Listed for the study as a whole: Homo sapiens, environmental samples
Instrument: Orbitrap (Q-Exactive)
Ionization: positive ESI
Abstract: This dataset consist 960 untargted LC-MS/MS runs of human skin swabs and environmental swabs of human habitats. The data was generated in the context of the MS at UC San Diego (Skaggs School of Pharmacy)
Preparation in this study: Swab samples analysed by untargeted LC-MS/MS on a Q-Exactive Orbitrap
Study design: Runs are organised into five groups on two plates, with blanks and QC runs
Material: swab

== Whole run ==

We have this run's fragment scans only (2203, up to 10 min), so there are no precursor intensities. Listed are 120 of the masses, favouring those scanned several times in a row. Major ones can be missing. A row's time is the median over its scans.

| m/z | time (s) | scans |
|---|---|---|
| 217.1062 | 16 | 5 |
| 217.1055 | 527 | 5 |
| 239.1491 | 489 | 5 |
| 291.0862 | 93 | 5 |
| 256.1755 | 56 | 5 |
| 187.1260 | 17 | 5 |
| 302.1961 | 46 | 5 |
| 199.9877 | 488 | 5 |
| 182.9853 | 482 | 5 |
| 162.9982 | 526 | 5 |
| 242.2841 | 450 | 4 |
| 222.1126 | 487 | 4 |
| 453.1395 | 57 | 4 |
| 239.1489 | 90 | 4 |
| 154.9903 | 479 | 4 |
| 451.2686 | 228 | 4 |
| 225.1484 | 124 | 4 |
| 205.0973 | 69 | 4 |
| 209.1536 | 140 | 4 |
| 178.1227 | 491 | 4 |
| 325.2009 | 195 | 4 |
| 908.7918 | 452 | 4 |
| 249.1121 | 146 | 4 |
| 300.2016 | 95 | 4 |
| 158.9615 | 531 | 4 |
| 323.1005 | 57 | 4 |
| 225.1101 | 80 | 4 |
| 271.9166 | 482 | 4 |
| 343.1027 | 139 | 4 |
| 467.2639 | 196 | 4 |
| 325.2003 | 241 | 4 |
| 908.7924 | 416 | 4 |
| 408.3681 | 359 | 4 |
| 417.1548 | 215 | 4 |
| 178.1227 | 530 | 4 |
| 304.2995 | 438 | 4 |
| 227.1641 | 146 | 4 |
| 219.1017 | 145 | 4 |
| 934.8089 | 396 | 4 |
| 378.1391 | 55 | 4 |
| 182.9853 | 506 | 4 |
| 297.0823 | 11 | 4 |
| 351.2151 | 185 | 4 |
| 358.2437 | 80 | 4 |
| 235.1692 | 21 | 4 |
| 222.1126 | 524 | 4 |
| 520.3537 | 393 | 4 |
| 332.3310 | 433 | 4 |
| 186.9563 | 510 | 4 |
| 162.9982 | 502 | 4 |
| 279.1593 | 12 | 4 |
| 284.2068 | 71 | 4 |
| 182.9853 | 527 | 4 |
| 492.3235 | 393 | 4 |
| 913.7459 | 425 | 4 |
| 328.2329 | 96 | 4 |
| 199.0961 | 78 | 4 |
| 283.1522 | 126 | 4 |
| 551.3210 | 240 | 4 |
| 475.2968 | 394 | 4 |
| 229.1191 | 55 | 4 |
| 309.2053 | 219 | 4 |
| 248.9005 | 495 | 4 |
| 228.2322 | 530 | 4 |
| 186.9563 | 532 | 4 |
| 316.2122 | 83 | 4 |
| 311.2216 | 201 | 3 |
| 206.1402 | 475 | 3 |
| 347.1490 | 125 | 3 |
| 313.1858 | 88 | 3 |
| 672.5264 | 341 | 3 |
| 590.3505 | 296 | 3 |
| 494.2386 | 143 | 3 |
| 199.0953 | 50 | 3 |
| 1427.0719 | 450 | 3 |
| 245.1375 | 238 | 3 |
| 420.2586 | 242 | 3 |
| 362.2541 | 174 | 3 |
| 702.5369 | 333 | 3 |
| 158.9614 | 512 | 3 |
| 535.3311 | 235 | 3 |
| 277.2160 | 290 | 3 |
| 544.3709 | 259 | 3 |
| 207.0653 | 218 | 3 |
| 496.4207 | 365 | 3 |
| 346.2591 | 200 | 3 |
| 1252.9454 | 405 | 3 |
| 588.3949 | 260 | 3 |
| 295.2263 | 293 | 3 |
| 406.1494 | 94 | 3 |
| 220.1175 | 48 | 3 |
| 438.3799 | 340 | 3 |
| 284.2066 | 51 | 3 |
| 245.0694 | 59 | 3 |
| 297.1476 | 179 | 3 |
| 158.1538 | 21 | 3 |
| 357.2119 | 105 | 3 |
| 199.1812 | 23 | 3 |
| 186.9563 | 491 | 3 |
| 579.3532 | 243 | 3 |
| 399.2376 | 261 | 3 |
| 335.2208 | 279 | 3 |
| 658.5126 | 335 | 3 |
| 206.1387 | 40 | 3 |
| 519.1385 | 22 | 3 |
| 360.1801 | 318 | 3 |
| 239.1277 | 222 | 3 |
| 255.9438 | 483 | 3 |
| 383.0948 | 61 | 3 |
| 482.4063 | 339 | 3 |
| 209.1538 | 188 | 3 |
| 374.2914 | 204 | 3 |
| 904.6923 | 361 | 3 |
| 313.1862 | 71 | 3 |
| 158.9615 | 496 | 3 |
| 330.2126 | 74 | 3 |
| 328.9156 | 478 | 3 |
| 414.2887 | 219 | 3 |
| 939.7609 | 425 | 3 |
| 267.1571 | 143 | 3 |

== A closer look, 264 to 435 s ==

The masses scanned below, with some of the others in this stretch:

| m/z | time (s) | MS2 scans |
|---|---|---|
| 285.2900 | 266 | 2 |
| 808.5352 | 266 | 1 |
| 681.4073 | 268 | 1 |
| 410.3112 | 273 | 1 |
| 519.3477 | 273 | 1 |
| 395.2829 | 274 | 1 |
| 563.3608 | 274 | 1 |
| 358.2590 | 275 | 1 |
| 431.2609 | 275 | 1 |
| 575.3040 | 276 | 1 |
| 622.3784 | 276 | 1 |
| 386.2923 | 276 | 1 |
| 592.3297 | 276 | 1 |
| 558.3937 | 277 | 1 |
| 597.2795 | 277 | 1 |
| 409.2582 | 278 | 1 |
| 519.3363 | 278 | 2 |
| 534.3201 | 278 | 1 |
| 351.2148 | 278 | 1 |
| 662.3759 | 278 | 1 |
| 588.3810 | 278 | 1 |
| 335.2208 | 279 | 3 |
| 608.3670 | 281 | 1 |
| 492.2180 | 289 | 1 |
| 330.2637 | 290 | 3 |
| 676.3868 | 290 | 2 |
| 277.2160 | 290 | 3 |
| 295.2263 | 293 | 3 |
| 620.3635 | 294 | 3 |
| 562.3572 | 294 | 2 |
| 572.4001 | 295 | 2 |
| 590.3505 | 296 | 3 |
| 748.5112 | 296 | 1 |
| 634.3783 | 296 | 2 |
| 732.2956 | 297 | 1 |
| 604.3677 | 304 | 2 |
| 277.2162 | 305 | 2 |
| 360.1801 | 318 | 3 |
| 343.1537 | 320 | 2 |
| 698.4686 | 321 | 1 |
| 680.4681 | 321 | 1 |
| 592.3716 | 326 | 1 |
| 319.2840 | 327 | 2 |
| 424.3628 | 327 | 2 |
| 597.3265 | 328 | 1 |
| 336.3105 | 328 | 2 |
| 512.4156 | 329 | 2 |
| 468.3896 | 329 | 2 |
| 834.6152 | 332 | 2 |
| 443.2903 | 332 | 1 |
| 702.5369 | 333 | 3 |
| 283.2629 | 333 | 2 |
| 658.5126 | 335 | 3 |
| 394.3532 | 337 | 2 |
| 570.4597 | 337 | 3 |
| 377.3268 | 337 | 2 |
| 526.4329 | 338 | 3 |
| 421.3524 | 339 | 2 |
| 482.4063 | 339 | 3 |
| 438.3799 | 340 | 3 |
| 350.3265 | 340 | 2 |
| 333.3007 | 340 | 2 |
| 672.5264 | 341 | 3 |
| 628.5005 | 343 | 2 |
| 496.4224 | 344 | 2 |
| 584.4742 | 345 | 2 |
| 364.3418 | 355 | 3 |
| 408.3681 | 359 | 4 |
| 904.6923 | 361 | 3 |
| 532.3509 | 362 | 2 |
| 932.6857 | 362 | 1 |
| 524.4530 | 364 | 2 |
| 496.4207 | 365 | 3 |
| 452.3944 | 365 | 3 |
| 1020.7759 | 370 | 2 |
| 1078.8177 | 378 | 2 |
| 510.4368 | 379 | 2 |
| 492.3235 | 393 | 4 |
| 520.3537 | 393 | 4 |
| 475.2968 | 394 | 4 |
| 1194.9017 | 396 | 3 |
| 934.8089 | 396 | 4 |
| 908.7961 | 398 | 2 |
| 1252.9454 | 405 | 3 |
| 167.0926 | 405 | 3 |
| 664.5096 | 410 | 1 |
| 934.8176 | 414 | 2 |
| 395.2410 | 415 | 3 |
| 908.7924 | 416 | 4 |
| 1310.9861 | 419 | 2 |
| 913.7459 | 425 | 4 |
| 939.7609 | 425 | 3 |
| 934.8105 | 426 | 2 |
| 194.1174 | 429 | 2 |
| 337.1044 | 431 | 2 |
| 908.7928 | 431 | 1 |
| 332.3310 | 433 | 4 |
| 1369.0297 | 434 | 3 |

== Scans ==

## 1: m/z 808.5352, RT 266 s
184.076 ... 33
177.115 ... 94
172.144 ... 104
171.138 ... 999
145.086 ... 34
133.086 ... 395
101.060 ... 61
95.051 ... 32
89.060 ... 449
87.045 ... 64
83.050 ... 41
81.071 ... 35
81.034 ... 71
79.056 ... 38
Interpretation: Fragments with one fitting formula: 133.086 C6H13O3+, 101.060 C5H9O2+, 89.060 C4H9O2+, 87.045 C4H7O2+, 81.034 C5H5O+.

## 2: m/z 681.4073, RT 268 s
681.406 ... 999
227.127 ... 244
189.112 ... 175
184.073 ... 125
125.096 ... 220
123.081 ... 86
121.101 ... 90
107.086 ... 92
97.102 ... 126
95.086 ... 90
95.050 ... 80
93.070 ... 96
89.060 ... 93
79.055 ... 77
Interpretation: Candidate ion formulas, none certain: C33H61O14+, score 0.25. Fragments with one fitting formula: 121.101 C9H13+, 107.086 C8H11+, 97.102 C7H13+, 95.086 C7H11+, 95.050 C6H7O+, 93.070 C7H9+, 89.060 C4H9O2+, 79.055 C6H7+.

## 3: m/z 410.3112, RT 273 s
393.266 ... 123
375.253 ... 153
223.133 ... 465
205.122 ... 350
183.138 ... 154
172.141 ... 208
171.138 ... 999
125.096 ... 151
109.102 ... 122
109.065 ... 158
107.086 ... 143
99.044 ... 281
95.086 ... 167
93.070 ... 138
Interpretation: Candidate ion formulas, none certain: C20H44NO7+, score 0.62. If right, neutral C20H40O7, [M+NH4]+. Assuming C20H44NO7+: assigned product ions: 223.133 C13H19O3+, 205.122 C13H17O2+, 183.138 C11H19O2+, 171.138 C10H19O2+, 109.102 C8H13+, 109.065 C7H9O+, 107.086 C8H11+, 99.044 C5H7O2+, 95.086 C7H11+, 93.070 C7H9+.

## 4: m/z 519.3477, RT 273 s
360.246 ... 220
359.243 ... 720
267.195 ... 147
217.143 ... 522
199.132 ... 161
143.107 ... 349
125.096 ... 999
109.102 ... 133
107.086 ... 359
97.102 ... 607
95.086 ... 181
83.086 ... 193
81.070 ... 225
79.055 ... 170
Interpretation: Fragments with one fitting formula: 143.107 C8H15O2+, 109.102 C8H13+, 107.086 C8H11+, 97.102 C7H13+, 95.086 C7H11+, 83.086 C6H11+, 81.070 C6H9+, 79.055 C6H7+.

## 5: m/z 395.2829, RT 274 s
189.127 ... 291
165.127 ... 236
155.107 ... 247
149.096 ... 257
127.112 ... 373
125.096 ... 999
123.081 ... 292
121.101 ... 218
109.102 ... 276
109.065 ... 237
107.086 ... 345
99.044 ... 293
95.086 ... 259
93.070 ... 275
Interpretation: Candidate ion formulas, none certain: C20H43O5S+, score 0.55. If right, neutral C20H42O5S, [M+H]+. Assuming C20H43O5S+: assigned ions: 189.127 C13H17O+, 165.127 C11H17O+, 155.107 C9H15O2+, 149.096 C10H13O+, 127.112 C8H15O+, 121.101 C9H13+, 109.102 C8H13+, 109.065 C7H9O+, 107.086 C8H11+, 99.044 C5H7O2+, 95.086 C7H11+, 93.070 C7H9+.

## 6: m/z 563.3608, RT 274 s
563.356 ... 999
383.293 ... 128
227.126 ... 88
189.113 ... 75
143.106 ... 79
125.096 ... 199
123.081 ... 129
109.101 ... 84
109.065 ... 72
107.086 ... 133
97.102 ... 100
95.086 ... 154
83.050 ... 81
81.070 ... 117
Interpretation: Tentative composition C32H51O8+. A better scan would help confirm this.
Peaks: 81.070 C6H9+; 83.050 C5H7O+; 95.086 C7H11+; 97.102 C7H13+; 107.086 C8H11+; 109.065 C7H9O+; 109.101 C8H13+; 143.106 C8H15O2+; 189.113 C9H17O4+; 383.293 C26H39O2+; 563.356 C32H51O8+ precursor

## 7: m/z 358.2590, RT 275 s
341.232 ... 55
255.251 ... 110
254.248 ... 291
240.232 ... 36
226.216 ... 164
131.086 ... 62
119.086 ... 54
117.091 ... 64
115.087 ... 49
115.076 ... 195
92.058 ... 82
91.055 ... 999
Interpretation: Tentative composition C19H36NO5+. Another ion of the same compound would help confirm this.
Peaks: 91.055 C7H7+; 115.076 C6H11O2+; 117.091 C6H13O2+; 119.086 C9H11+; 131.086 C10H11+; 226.216 C14H28NO+; 254.248 C16H32NO+; 341.232 C19H33O5+

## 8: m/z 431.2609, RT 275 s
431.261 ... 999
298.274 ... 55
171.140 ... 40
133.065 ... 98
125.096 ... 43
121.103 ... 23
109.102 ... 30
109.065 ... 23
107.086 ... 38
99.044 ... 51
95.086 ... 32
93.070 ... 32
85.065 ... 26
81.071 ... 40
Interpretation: Tentative composition C20H40NaO8+. Another ion of the same compound would help confirm this.
Peaks: 81.071 C6H9+; 85.065 C5H9O+; 93.070 C7H9+; 95.086 C7H11+; 99.044 C5H7O2+; 107.086 C8H11+; 109.065 C7H9O+; 109.102 C8H13+; 133.065 C9H9O+; 431.261 C20H40NaO8+ precursor

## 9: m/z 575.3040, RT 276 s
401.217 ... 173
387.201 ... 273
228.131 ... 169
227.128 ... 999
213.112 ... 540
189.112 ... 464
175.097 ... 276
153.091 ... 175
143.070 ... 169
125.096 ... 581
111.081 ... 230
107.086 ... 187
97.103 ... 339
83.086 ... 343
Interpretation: Tentative composition C28H47O12+.
Peaks: 83.086 C6H11+; 107.086 C8H11+; 111.081 C7H11O+; 143.070 C7H11O3+; 153.091 C9H13O2+; 175.097 C8H15O4+; 189.112 C9H17O4+; 213.112 C11H17O4+; 227.128 C12H19O4+; 387.201 C19H31O8+; 401.217 C20H33O8+

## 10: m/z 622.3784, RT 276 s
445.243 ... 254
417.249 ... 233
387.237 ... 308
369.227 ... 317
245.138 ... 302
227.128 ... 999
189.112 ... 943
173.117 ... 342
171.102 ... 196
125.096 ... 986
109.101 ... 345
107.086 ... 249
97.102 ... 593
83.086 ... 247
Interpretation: C30H56NO12+; most likely C30H52O12 as [M+NH4]+. No structure assigned. A better scan would help confirm this.
Peaks: 83.086 C6H11+; 97.102 C7H13+; 107.086 C8H11+; 109.101 C8H13+; 171.102 C9H15O3+; 173.117 C9H17O3+; 189.112 C9H17O4+; 227.128 C12H19O4+; 245.138 C12H21O5+; 369.227 C20H33O6+; 387.237 C20H35O7+; 417.249 C21H37O8+; 445.243 C22H37O9+

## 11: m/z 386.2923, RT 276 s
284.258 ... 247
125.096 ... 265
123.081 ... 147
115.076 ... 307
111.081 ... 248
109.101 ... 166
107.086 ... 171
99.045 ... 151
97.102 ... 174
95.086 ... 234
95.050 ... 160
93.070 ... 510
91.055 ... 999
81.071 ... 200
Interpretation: Fragments with one fitting formula: 115.076 C6H11O2+, 111.081 C7H11O+, 109.101 C8H13+, 107.086 C8H11+, 99.045 C5H7O2+, 97.102 C7H13+, 95.086 C7H11+, 95.050 C6H7O+, 93.070 C7H9+, 91.055 C7H7+, 81.071 C6H9+.

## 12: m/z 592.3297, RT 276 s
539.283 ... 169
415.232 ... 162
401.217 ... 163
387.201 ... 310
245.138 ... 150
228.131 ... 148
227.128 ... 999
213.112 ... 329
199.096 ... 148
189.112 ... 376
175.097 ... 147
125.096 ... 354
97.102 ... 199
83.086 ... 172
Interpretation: Tentative composition C28H50NO12+.
Peaks: 83.086 C6H11+; 97.102 C7H13+; 175.097 C8H15O4+; 189.112 C9H17O4+; 199.096 C10H15O4+; 213.112 C11H17O4+; 227.128 C12H19O4+; 245.138 C12H21O5+; 387.201 C19H31O8+; 401.217 C20H33O8+; 415.232 C21H35O8+; 539.283 C28H43O10+

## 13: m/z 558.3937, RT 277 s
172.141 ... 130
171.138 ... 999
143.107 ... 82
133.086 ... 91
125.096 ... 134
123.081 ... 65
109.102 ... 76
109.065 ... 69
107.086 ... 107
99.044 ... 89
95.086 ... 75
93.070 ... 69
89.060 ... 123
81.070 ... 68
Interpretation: Candidate ion formulas, none certain: C37H52NO3+, score 0.65. Assuming C37H52NO3+: fragments: 171.138 C10H19O2+, 143.107 C8H15O2+, 109.102 C8H13+, 109.065 C7H9O+, 107.086 C8H11+, 99.044 C5H7O2+, 95.086 C7H11+, 93.070 C7H9+, 81.070 C6H9+.

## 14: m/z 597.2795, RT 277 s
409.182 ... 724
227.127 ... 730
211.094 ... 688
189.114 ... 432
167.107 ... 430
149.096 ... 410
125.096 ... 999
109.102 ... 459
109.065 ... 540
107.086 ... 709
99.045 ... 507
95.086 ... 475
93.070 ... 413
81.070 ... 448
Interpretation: Fragments with one fitting formula: 149.096 C10H13O+, 109.102 C8H13+, 109.065 C7H9O+, 107.086 C8H11+, 99.045 C5H7O2+, 95.086 C7H11+, 93.070 C7H9+, 81.070 C6H9+.

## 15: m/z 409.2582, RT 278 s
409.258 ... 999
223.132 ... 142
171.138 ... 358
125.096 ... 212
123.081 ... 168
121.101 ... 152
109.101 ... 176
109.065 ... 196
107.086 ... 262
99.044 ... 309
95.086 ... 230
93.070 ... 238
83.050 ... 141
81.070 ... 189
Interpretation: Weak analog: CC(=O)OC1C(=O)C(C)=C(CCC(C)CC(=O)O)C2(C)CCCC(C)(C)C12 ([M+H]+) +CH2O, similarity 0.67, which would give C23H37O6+. Candidate ion formulas, none certain: C23H37O6+, score 0.87. Assuming C23H37O6+: fragments: 223.132 C13H19O3+, 171.138 C10H19O2+, 121.101 C9H13+, 109.101 C8H13+, 109.065 C7H9O+, 107.086 C8H11+, 99.044 C5H7O2+, 95.086 C7H11+, 93.070 C7H9+, 83.050 C5H7O+, 81.070 C6H9+.

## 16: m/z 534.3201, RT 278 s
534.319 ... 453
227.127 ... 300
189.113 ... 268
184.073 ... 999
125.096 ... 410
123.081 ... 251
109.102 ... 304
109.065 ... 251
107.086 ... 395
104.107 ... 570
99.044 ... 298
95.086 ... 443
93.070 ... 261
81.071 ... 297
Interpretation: Tentative composition C26H49NO8P+.
Peaks: 81.071 C6H9+; 93.070 C7H9+; 95.086 C7H11+; 99.044 C5H7O2+; 104.107 C5H14NO+; 107.086 C8H11+; 109.065 C7H9O+; 109.102 C8H13+; 184.073 C5H15NO4P+; 227.127 C12H19O4+; 534.319 C26H49NO8P+ precursor

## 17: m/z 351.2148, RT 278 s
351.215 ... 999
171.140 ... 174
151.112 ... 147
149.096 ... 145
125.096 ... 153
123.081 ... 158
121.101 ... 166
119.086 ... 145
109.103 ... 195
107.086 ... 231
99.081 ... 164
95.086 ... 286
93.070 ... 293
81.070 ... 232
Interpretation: Tentative composition C18H32NaO5+.
Peaks: 81.070 C6H9+; 93.070 C7H9+; 95.086 C7H11+; 99.081 C6H11O+; 107.086 C8H11+; 119.086 C9H11+; 121.101 C9H13+; 149.096 C10H13O+; 151.112 C10H15O+; 351.215 C18H32NaO5+ precursor

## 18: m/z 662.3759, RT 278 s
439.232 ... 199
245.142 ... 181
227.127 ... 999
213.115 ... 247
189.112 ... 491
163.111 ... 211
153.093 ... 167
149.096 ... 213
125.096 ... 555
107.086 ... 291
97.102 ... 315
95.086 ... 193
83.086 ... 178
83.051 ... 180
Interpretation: Tentative composition C32H56NO13+. A better scan would help confirm this.
Peaks: 83.086 C6H11+; 95.086 C7H11+; 97.102 C7H13+; 107.086 C8H11+; 149.096 C10H13O+; 163.111 C11H15O+; 189.112 C9H17O4+; 213.115 C14H15NO+•; 227.127 C12H19O4+; 245.142 C15H19NO2+•; 439.232 C23H35O8+

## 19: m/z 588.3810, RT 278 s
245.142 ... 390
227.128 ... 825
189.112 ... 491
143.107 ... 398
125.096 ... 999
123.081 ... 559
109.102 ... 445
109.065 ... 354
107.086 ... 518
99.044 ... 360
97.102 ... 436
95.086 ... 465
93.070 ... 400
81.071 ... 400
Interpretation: Fragments with one fitting formula: 143.107 C8H15O2+, 109.102 C8H13+, 109.065 C7H9O+, 107.086 C8H11+, 99.044 C5H7O2+, 97.102 C7H13+, 95.086 C7H11+, 93.070 C7H9+, 81.071 C6H9+.

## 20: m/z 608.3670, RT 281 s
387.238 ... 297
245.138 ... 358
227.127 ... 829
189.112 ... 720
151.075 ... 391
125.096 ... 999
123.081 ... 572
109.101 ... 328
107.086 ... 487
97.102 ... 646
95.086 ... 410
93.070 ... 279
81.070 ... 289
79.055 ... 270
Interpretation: C29H54NO12+; most likely C29H50O12 as [M+NH4]+. No structure assigned. A better scan would help confirm this.
Peaks: 79.055 C6H7+; 81.070 C6H9+; 93.070 C7H9+; 95.086 C7H11+; 97.102 C7H13+; 107.086 C8H11+; 109.101 C8H13+; 151.075 C9H11O2+; 189.112 C9H17O4+; 227.127 C12H19O4+; 245.138 C12H21O5+; 387.238 C20H35O7+

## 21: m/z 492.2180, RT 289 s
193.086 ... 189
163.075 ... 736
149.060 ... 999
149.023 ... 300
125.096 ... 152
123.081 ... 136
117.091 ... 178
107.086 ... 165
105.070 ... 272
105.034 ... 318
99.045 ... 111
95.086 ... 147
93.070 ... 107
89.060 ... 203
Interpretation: Candidate ion formulas, none certain: C32H30NO4+, score 0.32. Fragments with one fitting formula: 117.091 C6H13O2+, 107.086 C8H11+, 105.070 C8H9+, 99.045 C5H7O2+, 95.086 C7H11+, 93.070 C7H9+, 89.060 C4H9O2+.

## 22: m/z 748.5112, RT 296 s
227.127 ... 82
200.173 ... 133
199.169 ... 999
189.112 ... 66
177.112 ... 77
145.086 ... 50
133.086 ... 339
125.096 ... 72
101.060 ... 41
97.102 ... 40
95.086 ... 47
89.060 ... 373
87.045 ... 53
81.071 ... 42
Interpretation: Candidate ion formulas, none certain: C39H75NO10P+, score 0.48; C41H70N3O9+, score 0.15. Fragments with one fitting formula: 133.086 C6H13O3+, 89.060 C4H9O2+, 87.045 C4H7O2+.

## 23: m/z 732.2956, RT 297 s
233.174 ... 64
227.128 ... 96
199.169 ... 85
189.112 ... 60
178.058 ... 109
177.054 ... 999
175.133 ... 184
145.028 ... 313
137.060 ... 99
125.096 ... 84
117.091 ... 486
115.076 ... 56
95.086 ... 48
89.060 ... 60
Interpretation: Candidate ion formulas, none certain: C33H47N3NaO14+, score 0.10. Fragments with one fitting formula: 117.091 C6H13O2+, 115.076 C6H11O2+, 89.060 C4H9O2+.

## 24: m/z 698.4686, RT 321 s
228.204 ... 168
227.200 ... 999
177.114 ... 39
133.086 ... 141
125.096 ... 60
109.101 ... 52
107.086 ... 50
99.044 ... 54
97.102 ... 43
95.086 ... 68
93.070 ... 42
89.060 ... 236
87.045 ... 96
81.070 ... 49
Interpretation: C34H68NO13+; most likely C34H64O13 as [M+NH4]+. No structure assigned.
Peaks: 81.070 C6H9+; 87.045 C4H7O2+; 89.060 C4H9O2+; 93.070 C7H9+; 95.086 C7H11+; 97.102 C7H13+; 99.044 C5H7O2+; 107.086 C8H11+; 109.101 C8H13+; 133.086 C6H13O3+; 227.200 C14H27O2+
Chance of each structure for C34H64O13 [M+NH4]+: CCCCCCCCCCCC(=O)OCCOCCOCCOCCOCCOCCOCCOCCOC(=O)CCCCC(=O)O (10%); not listed (90%)

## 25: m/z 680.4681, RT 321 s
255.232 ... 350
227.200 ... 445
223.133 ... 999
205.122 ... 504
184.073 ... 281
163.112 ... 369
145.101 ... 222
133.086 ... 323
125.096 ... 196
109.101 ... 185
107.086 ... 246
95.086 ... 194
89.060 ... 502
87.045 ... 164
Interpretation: Fragments with one fitting formula: 163.112 C11H15O+, 145.101 C11H13+, 133.086 C6H13O3+, 109.101 C8H13+, 107.086 C8H11+, 95.086 C7H11+, 89.060 C4H9O2+, 87.045 C4H7O2+.

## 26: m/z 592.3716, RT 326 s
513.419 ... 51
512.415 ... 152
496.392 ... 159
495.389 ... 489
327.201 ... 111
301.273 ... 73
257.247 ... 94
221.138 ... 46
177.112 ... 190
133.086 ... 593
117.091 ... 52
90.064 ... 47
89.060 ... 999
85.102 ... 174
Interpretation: Tentatively CCCCCCCCCCCCOCCOCCOCCOCCOCCOCCOCCOS(=O)(=O)O or a related isomer (C26H54O11S, [M+NH4]+).
Peaks: 85.102 C6H13+; 89.060 C4H9O2+; 117.091 C6H13O2+; 133.086 C6H13O3+; 177.112 C8H17O4+; 221.138 C10H21O5+; 257.247 C16H33O2+; 301.273 C18H37O3+; 327.201 C14H31O8+; 495.389 C26H55O8+

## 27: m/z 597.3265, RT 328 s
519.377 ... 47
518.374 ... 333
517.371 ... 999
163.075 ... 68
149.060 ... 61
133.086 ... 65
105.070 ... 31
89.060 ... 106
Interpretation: Comes out with scan 26, and together they fit one molecule, C26H54O11S, as [M+NH4]+ there and [M+Na]+ here. So this ion is probably C26H54NaO11S+.
Peaks: 89.060 C4H9O2+; 133.086 C6H13O3+; 149.060 C9H9O2+; 163.075 C10H11O2+; 517.371 C26H54NaO8+

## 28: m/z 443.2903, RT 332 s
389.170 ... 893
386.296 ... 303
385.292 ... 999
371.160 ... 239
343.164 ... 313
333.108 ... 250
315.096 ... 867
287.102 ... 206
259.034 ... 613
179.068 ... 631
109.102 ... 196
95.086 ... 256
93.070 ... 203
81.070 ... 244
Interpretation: Fragments with one fitting formula: 109.102 C8H13+, 95.086 C7H11+, 93.070 C7H9+, 81.070 C6H9+.

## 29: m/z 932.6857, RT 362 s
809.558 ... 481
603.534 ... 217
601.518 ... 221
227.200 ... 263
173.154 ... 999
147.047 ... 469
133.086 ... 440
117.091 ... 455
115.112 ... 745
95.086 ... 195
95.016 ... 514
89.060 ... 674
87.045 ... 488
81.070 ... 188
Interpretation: Fragments with one fitting formula: 133.086 C6H13O3+, 117.091 C6H13O2+, 115.112 C7H15O+, 95.086 C7H11+, 89.060 C4H9O2+, 87.045 C4H7O2+, 81.070 C6H9+.

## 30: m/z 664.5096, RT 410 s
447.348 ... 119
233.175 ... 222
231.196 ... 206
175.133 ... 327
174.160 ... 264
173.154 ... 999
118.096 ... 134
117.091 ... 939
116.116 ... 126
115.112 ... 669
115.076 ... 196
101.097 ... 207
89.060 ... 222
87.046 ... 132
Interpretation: Fragments with one fitting formula: 173.154 C10H21O2+, 117.091 C6H13O2+, 115.112 C7H15O+, 115.076 C6H11O2+, 101.097 C6H13O+, 89.060 C4H9O2+.

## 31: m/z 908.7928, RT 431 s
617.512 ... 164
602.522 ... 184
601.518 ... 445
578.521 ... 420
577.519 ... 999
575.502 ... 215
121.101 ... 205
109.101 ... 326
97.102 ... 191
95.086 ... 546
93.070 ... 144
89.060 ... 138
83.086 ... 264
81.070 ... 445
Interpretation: Tentative composition C55H106NO8+.
Peaks: 81.070 C6H9+; 83.086 C6H11+; 93.070 C7H9+; 95.086 C7H11+; 97.102 C7H13+; 109.101 C8H13+; 121.101 C9H13+; 575.502 C37H67O4+; 577.519 C37H69O4+

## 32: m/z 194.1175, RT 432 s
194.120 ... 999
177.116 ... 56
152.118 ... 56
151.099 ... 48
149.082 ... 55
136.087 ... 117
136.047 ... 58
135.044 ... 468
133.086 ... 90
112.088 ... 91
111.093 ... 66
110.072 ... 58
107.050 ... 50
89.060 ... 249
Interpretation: Precursor loses C3H9N to 135.044. Fragments with one fitting formula: 152.118 C8H14N3+, 136.087 C7H10N3+, 107.050 C7H7O+, 89.060 C4H9O2+.

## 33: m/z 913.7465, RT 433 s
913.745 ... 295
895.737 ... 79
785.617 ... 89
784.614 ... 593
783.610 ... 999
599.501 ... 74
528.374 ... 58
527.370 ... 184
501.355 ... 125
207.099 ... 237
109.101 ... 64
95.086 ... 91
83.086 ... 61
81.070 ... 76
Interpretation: Tentative composition C55H102NaO8+.
Peaks: 81.070 C6H9+; 83.086 C6H11+; 95.086 C7H11+; 109.101 C8H13+; 207.099 C10H16NaO3+; 501.355 C29H50NaO5+; 527.370 C31H52NaO5+; 783.610 C47H84NaO7+; 895.737 C55H100NaO7+; 913.745 C55H102NaO8+ precursor

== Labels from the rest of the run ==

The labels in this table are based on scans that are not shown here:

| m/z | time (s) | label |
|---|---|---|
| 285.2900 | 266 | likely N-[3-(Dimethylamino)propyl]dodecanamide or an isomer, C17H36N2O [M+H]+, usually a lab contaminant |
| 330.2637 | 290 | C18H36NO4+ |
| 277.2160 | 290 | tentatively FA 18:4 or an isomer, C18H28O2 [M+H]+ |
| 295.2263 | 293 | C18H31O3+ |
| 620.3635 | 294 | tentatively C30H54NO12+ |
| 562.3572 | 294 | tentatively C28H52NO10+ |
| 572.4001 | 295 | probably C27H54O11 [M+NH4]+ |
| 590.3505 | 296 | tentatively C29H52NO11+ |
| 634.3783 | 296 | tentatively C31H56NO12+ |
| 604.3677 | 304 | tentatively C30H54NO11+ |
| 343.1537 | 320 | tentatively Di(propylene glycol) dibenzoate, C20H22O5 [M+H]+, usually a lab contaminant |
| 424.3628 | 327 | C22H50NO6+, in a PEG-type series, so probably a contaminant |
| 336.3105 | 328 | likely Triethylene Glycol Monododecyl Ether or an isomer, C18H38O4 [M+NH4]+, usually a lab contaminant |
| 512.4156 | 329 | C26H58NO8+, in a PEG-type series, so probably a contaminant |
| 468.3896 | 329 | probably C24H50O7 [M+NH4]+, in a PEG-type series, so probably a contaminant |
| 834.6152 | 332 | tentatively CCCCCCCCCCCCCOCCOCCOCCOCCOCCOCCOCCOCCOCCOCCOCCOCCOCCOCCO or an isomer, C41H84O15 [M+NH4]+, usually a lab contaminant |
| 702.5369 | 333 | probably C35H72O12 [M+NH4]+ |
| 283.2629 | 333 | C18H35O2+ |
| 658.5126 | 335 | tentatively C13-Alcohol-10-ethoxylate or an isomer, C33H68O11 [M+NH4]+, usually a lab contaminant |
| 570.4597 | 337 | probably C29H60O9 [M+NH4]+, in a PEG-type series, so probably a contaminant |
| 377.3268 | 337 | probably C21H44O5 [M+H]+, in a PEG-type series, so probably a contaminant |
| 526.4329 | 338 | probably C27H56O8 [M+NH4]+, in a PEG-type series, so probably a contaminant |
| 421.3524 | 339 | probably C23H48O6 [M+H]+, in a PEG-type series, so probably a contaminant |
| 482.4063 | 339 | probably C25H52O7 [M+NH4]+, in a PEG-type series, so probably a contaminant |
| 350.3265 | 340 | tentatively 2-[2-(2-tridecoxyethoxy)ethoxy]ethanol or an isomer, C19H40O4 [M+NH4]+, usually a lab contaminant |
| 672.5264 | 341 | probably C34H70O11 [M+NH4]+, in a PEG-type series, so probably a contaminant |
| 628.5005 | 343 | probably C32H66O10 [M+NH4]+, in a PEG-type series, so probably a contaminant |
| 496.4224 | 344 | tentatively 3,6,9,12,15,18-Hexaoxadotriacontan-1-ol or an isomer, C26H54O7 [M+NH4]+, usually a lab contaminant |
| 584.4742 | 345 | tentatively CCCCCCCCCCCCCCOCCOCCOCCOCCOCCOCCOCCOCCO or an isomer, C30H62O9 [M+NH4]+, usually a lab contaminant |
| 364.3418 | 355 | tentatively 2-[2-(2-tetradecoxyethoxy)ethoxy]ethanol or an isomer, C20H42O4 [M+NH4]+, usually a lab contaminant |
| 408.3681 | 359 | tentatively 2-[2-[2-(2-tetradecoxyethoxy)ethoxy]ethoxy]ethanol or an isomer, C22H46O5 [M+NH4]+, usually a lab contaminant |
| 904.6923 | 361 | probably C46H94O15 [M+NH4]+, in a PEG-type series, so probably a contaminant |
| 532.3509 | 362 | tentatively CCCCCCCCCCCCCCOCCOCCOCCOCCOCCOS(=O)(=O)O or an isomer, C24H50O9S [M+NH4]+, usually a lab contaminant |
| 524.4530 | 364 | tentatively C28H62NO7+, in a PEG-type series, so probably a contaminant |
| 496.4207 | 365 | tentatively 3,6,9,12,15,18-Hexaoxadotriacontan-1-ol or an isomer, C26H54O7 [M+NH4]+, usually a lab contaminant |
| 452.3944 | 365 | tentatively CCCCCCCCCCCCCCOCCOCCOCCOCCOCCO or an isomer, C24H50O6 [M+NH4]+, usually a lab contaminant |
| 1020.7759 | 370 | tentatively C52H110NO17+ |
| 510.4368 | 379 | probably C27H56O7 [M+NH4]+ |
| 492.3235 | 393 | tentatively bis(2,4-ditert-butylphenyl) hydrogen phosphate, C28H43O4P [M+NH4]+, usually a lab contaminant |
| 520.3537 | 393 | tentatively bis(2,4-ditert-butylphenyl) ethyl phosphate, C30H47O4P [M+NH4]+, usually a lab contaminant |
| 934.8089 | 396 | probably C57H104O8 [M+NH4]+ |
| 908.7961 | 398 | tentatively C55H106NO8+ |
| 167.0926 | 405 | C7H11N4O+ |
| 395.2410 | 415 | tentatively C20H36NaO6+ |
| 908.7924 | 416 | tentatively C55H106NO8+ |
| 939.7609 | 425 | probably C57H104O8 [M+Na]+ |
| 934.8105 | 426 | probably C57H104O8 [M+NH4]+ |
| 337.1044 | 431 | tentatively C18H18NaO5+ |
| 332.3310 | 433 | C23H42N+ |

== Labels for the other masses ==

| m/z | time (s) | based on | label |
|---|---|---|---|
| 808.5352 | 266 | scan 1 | unknown |
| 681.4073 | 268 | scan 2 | unknown |
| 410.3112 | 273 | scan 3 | unknown |
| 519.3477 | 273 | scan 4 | unknown |
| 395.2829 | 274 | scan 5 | unknown |
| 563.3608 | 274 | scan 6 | tentatively C32H51O8+ |
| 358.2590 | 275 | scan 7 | tentatively C19H36NO5+ |
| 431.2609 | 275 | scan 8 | tentatively C20H40NaO8+ |
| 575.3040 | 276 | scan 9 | tentatively C28H47O12+ |
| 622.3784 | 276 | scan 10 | probably C30H52O12 [M+NH4]+ |
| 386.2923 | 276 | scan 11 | unknown |
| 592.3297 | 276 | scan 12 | tentatively C28H50NO12+ |
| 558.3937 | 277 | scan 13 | unknown |
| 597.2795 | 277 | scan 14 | unknown |
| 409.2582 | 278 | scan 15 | unknown |
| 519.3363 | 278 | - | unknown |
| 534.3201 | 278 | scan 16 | tentatively C26H49NO8P+ |
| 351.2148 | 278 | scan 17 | tentatively C18H32NaO5+ |
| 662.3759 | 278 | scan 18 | tentatively C32H56NO13+ |
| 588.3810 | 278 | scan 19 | unknown |
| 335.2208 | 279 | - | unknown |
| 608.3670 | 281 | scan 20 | probably C29H50O12 [M+NH4]+ |
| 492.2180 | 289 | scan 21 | unknown |
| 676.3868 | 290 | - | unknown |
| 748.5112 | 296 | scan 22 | unknown |
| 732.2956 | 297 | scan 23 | unknown |
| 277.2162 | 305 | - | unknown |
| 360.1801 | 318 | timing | probably [M+NH4]+ of the molecule that gives 343.1537 (tentatively Di(propylene glycol) dibenzoate), usually a lab contaminant |
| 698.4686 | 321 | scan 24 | probably C34H64O13 [M+NH4]+ |
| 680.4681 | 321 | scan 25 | unknown |
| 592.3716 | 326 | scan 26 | tentatively CCCCCCCCCCCCOCCOCCOCCOCCOCCOCCOCCOS(=O)(=O)O or an isomer, C26H54O11S [M+NH4]+, usually a lab contaminant |
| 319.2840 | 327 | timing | probably [M+H]+ of the molecule that gives 336.3105 (likely Triethylene Glycol Monododecyl Ether or an isomer), usually a lab contaminant |
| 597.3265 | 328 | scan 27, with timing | probably [M+Na]+ of the molecule that gives 592.3716 (tentatively CCCCCCCCCCCCOCCOCCOCCOCCOCCOCCOCCOS(=O)(=O)O or an isomer), usually a lab contaminant |
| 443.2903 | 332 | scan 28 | unknown |
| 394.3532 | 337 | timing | probably [M+NH4]+ of the molecule that gives 377.3268 (C21H44O5), in a PEG-type series, so probably a contaminant |
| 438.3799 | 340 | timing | probably [M+NH4]+ of the molecule that gives 421.3524 (C23H48O6), in a PEG-type series, so probably a contaminant |
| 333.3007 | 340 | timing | probably [M+H]+ of the molecule that gives 350.3265 (tentatively 2-[2-(2-tridecoxyethoxy)ethoxy]ethanol or an isomer), usually a lab contaminant |
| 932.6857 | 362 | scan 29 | unknown |
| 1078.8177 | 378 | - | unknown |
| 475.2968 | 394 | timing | probably [M+H]+ of the molecule that gives 492.3235 (C28H43O4P), usually a lab contaminant |
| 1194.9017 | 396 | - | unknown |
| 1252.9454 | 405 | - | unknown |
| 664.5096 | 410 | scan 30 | unknown |
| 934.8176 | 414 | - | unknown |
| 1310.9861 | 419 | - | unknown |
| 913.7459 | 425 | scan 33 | tentatively C55H102NaO8+ |
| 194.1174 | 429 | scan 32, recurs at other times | unknown (perhaps background, or a peak's tail) |
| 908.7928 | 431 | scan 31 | tentatively C55H106NO8+ |
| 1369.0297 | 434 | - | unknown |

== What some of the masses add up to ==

- At 320 s, 2 masses probably come from one molecule, tentatively Di(propylene glycol) dibenzoate (C20H22O5), usually a lab contaminant: 343.1537 [M+H]+ and 360.1801 [M+NH4]+.
- At 326 s, 2 masses probably come from one molecule, tentatively CCCCCCCCCCCCOCCOCCOCCOCCOCCOCCOCCOS(=O)(=O)O or an isomer (C26H54O11S), usually a lab contaminant: 592.3716 [M+NH4]+ and 597.3265 [M+Na]+.
- At 328 s, 2 masses probably come from one molecule, likely Triethylene Glycol Monododecyl Ether or an isomer (C18H38O4), usually a lab contaminant: 336.3105 [M+NH4]+ and 319.2840 [M+H]+.
- At 337 s, 2 masses probably come from one molecule, C21H44O5, in a PEG-type series, so probably a contaminant: 377.3268 [M+H]+ and 394.3532 [M+NH4]+.
- At 339 s, 2 masses probably come from one molecule, C23H48O6, in a PEG-type series, so probably a contaminant: 421.3524 [M+H]+ and 438.3799 [M+NH4]+.
- At 340 s, 2 masses probably come from one molecule, tentatively 2-[2-(2-tridecoxyethoxy)ethoxy]ethanol or an isomer (C19H40O4), usually a lab contaminant: 350.3265 [M+NH4]+ and 333.3007 [M+H]+.
- At 393 s, 2 masses probably come from one molecule, tentatively bis(2,4-ditert-butylphenyl) hydrogen phosphate (C28H43O4P), usually a lab contaminant: 492.3235 [M+NH4]+ and 475.2968 [M+H]+.